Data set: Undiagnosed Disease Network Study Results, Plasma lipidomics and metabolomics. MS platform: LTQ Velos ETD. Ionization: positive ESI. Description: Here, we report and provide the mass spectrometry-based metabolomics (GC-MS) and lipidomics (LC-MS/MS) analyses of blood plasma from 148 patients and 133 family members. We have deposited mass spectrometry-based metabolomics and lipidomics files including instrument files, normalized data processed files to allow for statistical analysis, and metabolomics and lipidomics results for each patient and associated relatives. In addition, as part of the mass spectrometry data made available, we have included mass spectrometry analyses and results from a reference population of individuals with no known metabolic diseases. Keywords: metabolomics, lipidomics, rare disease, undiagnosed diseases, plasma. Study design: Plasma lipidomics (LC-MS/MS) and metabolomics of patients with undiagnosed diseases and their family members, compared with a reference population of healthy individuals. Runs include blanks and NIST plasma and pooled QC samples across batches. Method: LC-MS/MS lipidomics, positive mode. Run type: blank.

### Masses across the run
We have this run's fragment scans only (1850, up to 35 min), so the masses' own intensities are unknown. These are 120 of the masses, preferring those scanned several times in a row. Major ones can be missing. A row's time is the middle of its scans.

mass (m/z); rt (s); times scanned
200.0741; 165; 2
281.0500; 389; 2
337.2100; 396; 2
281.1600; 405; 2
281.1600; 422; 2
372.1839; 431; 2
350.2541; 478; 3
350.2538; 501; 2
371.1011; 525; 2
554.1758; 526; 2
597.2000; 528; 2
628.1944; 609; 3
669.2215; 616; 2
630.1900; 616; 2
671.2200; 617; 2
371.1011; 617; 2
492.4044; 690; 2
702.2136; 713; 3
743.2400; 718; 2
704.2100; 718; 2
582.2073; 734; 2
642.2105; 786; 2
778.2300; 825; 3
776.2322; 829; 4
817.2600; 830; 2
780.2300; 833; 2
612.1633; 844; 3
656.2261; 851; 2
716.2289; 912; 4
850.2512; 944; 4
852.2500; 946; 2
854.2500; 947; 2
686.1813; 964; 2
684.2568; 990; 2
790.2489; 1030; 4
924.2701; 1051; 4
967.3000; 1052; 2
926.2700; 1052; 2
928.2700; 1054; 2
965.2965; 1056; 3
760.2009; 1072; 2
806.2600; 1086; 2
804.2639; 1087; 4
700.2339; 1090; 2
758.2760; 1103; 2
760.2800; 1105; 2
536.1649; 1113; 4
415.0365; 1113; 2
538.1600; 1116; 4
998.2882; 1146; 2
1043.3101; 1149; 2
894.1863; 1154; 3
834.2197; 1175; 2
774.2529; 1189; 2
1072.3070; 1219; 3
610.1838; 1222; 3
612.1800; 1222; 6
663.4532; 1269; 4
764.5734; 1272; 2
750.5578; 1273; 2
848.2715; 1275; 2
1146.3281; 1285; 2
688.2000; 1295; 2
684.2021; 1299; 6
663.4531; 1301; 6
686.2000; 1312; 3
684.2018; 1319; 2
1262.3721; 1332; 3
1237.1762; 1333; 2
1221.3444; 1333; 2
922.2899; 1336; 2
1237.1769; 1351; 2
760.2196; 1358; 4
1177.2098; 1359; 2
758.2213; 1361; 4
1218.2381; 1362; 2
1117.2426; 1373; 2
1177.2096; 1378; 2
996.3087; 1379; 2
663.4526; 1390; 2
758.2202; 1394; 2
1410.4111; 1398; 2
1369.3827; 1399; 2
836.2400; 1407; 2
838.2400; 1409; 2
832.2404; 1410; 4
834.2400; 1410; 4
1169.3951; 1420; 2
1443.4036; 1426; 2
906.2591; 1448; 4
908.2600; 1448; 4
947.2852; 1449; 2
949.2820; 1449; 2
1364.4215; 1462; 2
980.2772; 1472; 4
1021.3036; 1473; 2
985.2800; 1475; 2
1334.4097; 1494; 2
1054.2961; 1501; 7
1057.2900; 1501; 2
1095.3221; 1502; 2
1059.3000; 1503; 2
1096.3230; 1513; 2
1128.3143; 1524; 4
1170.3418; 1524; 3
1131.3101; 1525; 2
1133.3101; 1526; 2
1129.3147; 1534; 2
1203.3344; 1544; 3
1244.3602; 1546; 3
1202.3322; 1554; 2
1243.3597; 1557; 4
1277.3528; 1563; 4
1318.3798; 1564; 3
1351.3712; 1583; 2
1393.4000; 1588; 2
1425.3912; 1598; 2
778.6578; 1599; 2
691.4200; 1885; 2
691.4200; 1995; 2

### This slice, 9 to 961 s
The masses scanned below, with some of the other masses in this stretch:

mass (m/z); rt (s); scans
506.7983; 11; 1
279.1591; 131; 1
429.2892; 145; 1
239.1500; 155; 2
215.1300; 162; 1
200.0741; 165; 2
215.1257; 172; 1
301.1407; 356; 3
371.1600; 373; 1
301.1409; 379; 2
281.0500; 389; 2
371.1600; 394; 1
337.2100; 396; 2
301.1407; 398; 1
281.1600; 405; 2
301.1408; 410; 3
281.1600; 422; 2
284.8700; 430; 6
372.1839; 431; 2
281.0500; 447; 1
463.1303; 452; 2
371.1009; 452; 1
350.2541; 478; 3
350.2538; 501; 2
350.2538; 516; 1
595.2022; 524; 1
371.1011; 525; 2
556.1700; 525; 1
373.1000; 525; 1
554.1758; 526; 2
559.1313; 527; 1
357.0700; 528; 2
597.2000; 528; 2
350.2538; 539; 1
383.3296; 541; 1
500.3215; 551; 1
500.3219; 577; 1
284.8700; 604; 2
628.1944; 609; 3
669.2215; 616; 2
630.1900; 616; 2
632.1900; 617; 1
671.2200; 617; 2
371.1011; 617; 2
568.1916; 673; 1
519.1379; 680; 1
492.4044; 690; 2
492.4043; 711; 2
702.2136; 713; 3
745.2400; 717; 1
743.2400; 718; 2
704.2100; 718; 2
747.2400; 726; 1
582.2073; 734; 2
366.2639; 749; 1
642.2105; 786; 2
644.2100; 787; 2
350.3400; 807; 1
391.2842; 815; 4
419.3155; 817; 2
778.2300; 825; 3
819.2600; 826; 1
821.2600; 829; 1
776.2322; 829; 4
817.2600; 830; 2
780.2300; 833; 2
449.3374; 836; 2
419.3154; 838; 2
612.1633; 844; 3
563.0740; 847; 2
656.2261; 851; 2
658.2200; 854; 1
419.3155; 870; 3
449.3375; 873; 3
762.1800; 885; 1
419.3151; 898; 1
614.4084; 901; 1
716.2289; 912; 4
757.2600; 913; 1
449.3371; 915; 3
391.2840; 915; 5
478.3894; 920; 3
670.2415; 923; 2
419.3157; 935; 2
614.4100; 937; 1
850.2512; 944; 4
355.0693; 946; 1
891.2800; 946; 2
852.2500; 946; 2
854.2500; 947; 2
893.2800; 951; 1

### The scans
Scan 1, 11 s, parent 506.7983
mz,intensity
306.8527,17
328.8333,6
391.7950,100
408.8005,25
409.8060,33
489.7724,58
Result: Reads as inorganic or metal-containing ion.

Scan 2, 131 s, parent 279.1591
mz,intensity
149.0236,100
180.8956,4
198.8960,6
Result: Likely formula C16H22O4 ([M+H]+, ion C16H23O4+).
Structure candidates for C16H22O4 [M+H]+, most likely first:
Diisobutyl phthalate, CC(C)COC(=O)c1ccccc1C(=O)OCC(C)C (25%)
Octyl hydrogen phthalate, CCCCCCCCOC(=O)c1ccccc1C(=O)O (7%)
Dibutyl phthalate, CCCCOC(=O)c1ccccc1C(=O)OCCCC (6%)
none of these (62%)

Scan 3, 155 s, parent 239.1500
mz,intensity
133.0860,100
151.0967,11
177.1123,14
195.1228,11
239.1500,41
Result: pentaethylene glycol, OCCOCCOCCOCCOCCO; C10H22O6, [M+H]+. No standard was run.
Structure candidates for C10H22O6 [M+H]+, most likely first:
pentaethylene glycol, OCCOCCOCCOCCOCCO (93%)
none of these (7%)

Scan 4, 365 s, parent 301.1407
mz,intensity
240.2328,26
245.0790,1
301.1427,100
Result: Composition C16H22NaO4+; not identified further. This ion alone may not settle the call.

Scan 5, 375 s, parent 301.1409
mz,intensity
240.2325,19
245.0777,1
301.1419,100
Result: Composition C16H22NaO4+; not identified further. This ion alone may not settle the call.

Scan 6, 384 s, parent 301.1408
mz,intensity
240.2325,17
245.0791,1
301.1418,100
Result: Composition C16H22NaO4+; not identified further. This ion alone may not settle the call.

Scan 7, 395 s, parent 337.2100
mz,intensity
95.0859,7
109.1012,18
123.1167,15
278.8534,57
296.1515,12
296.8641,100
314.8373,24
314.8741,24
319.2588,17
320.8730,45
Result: Low-mass fragments fit 123.1167 C9H15+, 109.1012 C8H13+, 95.0859 C7H11+.

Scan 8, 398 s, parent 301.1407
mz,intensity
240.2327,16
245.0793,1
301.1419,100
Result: Composition C16H22NaO4+; not identified further. This ion alone may not settle the call.

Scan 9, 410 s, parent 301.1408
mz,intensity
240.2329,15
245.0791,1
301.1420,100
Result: Composition C16H22NaO4+; not identified further. This ion alone may not settle the call.

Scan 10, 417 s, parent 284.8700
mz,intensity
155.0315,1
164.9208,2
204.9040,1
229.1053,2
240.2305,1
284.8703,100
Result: Reads as inorganic or metal-containing ion. This scan alone may not settle the call.

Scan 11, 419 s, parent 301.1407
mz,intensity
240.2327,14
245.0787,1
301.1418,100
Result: Composition C16H22NaO4+; not identified further. This ion alone may not settle the call.

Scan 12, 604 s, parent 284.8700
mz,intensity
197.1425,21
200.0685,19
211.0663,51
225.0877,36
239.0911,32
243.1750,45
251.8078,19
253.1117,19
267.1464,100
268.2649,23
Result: Reads as inorganic or metal-containing ion. This scan alone may not settle the call.

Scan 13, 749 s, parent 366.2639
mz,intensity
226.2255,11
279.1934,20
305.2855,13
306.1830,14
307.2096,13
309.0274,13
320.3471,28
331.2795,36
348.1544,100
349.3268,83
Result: Ion formula probably C21H36NO4+. Some main peaks are unassigned, so the spectrum may be mixed.

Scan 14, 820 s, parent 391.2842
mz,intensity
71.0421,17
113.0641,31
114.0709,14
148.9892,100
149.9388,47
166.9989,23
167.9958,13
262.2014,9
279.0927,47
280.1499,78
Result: Composition C24H39O4+; not identified further. This scan alone may not settle the call. Some main peaks are unassigned, so the spectrum may be mixed.

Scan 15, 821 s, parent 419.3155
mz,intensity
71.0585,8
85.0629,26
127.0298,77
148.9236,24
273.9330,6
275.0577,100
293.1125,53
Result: Ion formula probably C26H43O4+. This scan alone may not settle the call. Some main peaks are unassigned, so the spectrum may be mixed.

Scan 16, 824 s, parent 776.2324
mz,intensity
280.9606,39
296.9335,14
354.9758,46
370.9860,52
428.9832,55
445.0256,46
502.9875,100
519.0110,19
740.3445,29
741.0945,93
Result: Reads as siloxane background ion. This scan alone may not settle the call.

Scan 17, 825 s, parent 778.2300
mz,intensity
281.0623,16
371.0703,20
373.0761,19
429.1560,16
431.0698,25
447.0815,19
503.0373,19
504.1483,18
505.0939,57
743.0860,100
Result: Reads as siloxane background ion. This scan alone may not settle the call.

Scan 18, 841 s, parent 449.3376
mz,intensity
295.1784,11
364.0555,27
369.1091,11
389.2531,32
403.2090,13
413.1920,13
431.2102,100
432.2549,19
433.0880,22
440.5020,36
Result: Ion formula probably C26H45N2O4+. This scan alone may not settle the call. Some main peaks are unassigned, so the spectrum may be mixed.

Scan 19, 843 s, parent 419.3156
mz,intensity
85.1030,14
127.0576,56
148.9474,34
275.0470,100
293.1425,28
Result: Ion formula probably C26H43O4+. This scan alone may not settle the call. Some main peaks are unassigned, so the spectrum may be mixed.

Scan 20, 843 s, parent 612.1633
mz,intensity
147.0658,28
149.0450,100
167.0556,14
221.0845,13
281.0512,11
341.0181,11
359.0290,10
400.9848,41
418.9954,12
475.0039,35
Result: Reads as siloxane background ion.

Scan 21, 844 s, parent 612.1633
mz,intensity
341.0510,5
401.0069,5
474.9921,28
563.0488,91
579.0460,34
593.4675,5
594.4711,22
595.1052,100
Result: Reads as siloxane background ion. This scan alone may not settle the call.

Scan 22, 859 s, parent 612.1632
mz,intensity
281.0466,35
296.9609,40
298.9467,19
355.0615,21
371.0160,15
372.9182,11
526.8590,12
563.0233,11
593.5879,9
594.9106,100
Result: Reads as siloxane background ion. This scan alone may not settle the call.

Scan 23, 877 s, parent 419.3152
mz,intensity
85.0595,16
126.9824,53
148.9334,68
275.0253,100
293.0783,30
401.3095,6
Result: Ion formula probably C26H43O4+. This scan alone may not settle the call. Some main peaks are unassigned, so the spectrum may be mixed.

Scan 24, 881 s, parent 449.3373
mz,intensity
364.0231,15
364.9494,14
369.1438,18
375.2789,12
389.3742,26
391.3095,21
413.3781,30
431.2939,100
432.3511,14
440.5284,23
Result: Ion formula probably C26H45N2O4+. This scan alone may not settle the call. Some main peaks are unassigned, so the spectrum may be mixed.

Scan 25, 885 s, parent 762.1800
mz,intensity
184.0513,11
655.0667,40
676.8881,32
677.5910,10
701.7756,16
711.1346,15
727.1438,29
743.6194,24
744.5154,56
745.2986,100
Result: Reads as siloxane background ion. This scan alone may not settle the call.

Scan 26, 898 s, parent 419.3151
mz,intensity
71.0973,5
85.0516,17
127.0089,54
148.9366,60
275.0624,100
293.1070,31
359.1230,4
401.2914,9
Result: Ion formula probably C26H43O4+. This scan alone may not settle the call. Some main peaks are unassigned, so the spectrum may be mixed.

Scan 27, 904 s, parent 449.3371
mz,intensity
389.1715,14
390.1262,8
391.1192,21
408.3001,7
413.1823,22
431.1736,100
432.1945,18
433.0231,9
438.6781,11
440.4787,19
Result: Ion formula probably C26H45N2O4+. This scan alone may not settle the call. Some main peaks are unassigned, so the spectrum may be mixed.

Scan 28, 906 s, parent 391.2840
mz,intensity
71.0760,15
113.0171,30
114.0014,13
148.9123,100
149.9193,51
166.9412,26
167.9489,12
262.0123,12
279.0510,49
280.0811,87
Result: Ion formula probably C24H39O4+. This scan alone may not settle the call. Some main peaks are unassigned, so the spectrum may be mixed.

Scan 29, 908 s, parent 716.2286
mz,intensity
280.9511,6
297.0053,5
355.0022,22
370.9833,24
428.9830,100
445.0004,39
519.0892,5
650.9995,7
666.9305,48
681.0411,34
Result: Reads as siloxane background ion. This scan alone may not settle the call.

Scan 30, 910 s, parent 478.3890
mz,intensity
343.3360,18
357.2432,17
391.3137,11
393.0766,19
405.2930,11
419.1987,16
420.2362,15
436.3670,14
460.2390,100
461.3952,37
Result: Ion formula probably C29H52NO4+. Some main peaks are unassigned, so the spectrum may be mixed.

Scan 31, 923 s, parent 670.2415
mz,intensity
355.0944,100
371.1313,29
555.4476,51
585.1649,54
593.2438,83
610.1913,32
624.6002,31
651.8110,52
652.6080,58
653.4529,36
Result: Reads as siloxane background ion. This scan alone may not settle the call.

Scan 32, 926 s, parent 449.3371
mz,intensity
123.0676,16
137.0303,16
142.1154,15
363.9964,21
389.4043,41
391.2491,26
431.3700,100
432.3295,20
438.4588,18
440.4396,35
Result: Ion formula probably C26H45N2O4+. This scan alone may not settle the call. Some main peaks are unassigned, so the spectrum may be mixed.

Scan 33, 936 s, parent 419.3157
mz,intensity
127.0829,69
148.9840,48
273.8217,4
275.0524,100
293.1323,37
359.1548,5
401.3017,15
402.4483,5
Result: Ion formula probably C26H43O4+. This scan alone may not settle the call. Some main peaks are unassigned, so the spectrum may be mixed.

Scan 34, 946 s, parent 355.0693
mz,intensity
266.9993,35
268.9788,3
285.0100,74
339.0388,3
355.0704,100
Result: Reads as siloxane background ion.

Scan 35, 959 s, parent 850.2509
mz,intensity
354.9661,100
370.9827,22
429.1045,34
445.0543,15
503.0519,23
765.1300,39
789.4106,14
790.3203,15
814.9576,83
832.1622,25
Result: Reads as siloxane background ion. This scan alone may not settle the call.

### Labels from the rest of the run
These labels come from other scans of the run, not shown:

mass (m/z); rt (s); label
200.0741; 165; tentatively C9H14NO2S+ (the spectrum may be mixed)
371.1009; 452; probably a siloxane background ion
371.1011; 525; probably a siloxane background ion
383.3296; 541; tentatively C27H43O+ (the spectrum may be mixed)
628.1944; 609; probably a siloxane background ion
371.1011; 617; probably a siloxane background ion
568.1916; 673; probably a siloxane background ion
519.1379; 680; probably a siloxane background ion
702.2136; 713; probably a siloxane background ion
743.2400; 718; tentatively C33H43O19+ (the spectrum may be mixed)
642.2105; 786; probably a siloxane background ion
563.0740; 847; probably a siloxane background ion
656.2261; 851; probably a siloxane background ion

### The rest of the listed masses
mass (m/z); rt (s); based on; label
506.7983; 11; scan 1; probably an inorganic or metal-containing ion
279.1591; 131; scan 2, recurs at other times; probably C16H22O4 [M+H]+ (perhaps background, or a peak's tail)
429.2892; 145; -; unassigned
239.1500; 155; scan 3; pentaethylene glycol, C10H22O6 [M+H]+, usually a lab contaminant
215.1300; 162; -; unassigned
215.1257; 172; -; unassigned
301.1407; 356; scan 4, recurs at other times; probably C16H22NaO4+ (perhaps background, or a peak's tail)
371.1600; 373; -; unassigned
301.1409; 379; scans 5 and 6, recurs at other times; probably C16H22NaO4+ (perhaps background, or a peak's tail)
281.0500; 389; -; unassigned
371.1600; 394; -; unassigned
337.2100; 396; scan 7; unassigned
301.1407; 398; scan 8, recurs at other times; probably C16H22NaO4+ (perhaps background, or a peak's tail)
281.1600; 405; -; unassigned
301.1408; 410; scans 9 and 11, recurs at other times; probably C16H22NaO4+ (perhaps background, or a peak's tail)
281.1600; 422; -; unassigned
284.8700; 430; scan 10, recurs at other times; probably an inorganic or metal-containing ion (perhaps background, or a peak's tail)
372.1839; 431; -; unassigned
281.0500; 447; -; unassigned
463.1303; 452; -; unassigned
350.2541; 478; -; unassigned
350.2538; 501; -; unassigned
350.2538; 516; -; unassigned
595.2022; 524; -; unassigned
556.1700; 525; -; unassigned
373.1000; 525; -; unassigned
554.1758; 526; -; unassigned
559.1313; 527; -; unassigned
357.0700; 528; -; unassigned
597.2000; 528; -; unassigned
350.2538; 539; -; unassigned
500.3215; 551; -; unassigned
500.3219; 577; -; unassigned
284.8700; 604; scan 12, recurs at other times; probably an inorganic or metal-containing ion (perhaps background, or a peak's tail)
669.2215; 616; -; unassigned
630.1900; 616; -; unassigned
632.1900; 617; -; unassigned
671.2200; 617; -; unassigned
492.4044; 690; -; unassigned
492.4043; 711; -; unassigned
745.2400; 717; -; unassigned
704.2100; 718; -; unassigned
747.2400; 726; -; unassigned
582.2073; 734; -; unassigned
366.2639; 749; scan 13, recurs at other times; tentatively C21H36NO4+ (the spectrum may be mixed) (perhaps background, or a peak's tail)
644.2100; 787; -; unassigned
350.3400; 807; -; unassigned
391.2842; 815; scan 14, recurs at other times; probably C24H39O4+ (the spectrum may be mixed) (perhaps background, or a peak's tail)
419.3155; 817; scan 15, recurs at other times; tentatively C26H43O4+ (the spectrum may be mixed) (perhaps background, or a peak's tail)
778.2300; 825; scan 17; probably a siloxane background ion
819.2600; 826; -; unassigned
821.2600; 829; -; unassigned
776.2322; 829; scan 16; probably a siloxane background ion
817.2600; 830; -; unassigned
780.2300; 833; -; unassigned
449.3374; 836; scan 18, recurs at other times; tentatively C26H45N2O4+ (the spectrum may be mixed) (perhaps background, or a peak's tail)
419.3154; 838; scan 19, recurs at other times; tentatively C26H43O4+ (the spectrum may be mixed) (perhaps background, or a peak's tail)
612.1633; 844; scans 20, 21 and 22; probably a siloxane background ion
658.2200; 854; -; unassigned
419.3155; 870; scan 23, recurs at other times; tentatively C26H43O4+ (the spectrum may be mixed) (perhaps background, or a peak's tail)
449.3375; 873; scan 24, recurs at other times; tentatively C26H45N2O4+ (the spectrum may be mixed) (perhaps background, or a peak's tail)
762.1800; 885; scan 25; probably a siloxane background ion
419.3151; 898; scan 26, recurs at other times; tentatively C26H43O4+ (the spectrum may be mixed) (perhaps background, or a peak's tail)
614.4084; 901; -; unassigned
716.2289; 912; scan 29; probably a siloxane background ion
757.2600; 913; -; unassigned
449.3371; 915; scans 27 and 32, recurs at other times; tentatively C26H45N2O4+ (the spectrum may be mixed) (perhaps background, or a peak's tail)
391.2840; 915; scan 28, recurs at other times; tentatively C24H39O4+ (the spectrum may be mixed) (perhaps background, or a peak's tail)
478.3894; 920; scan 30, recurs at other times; tentatively C29H52NO4+ (the spectrum may be mixed) (perhaps background, or a peak's tail)
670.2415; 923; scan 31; probably a siloxane background ion
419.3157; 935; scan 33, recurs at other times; tentatively C26H43O4+ (the spectrum may be mixed) (perhaps background, or a peak's tail)
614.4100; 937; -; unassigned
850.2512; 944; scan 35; probably a siloxane background ion
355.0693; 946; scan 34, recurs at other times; probably a siloxane background ion (perhaps background, or a peak's tail)
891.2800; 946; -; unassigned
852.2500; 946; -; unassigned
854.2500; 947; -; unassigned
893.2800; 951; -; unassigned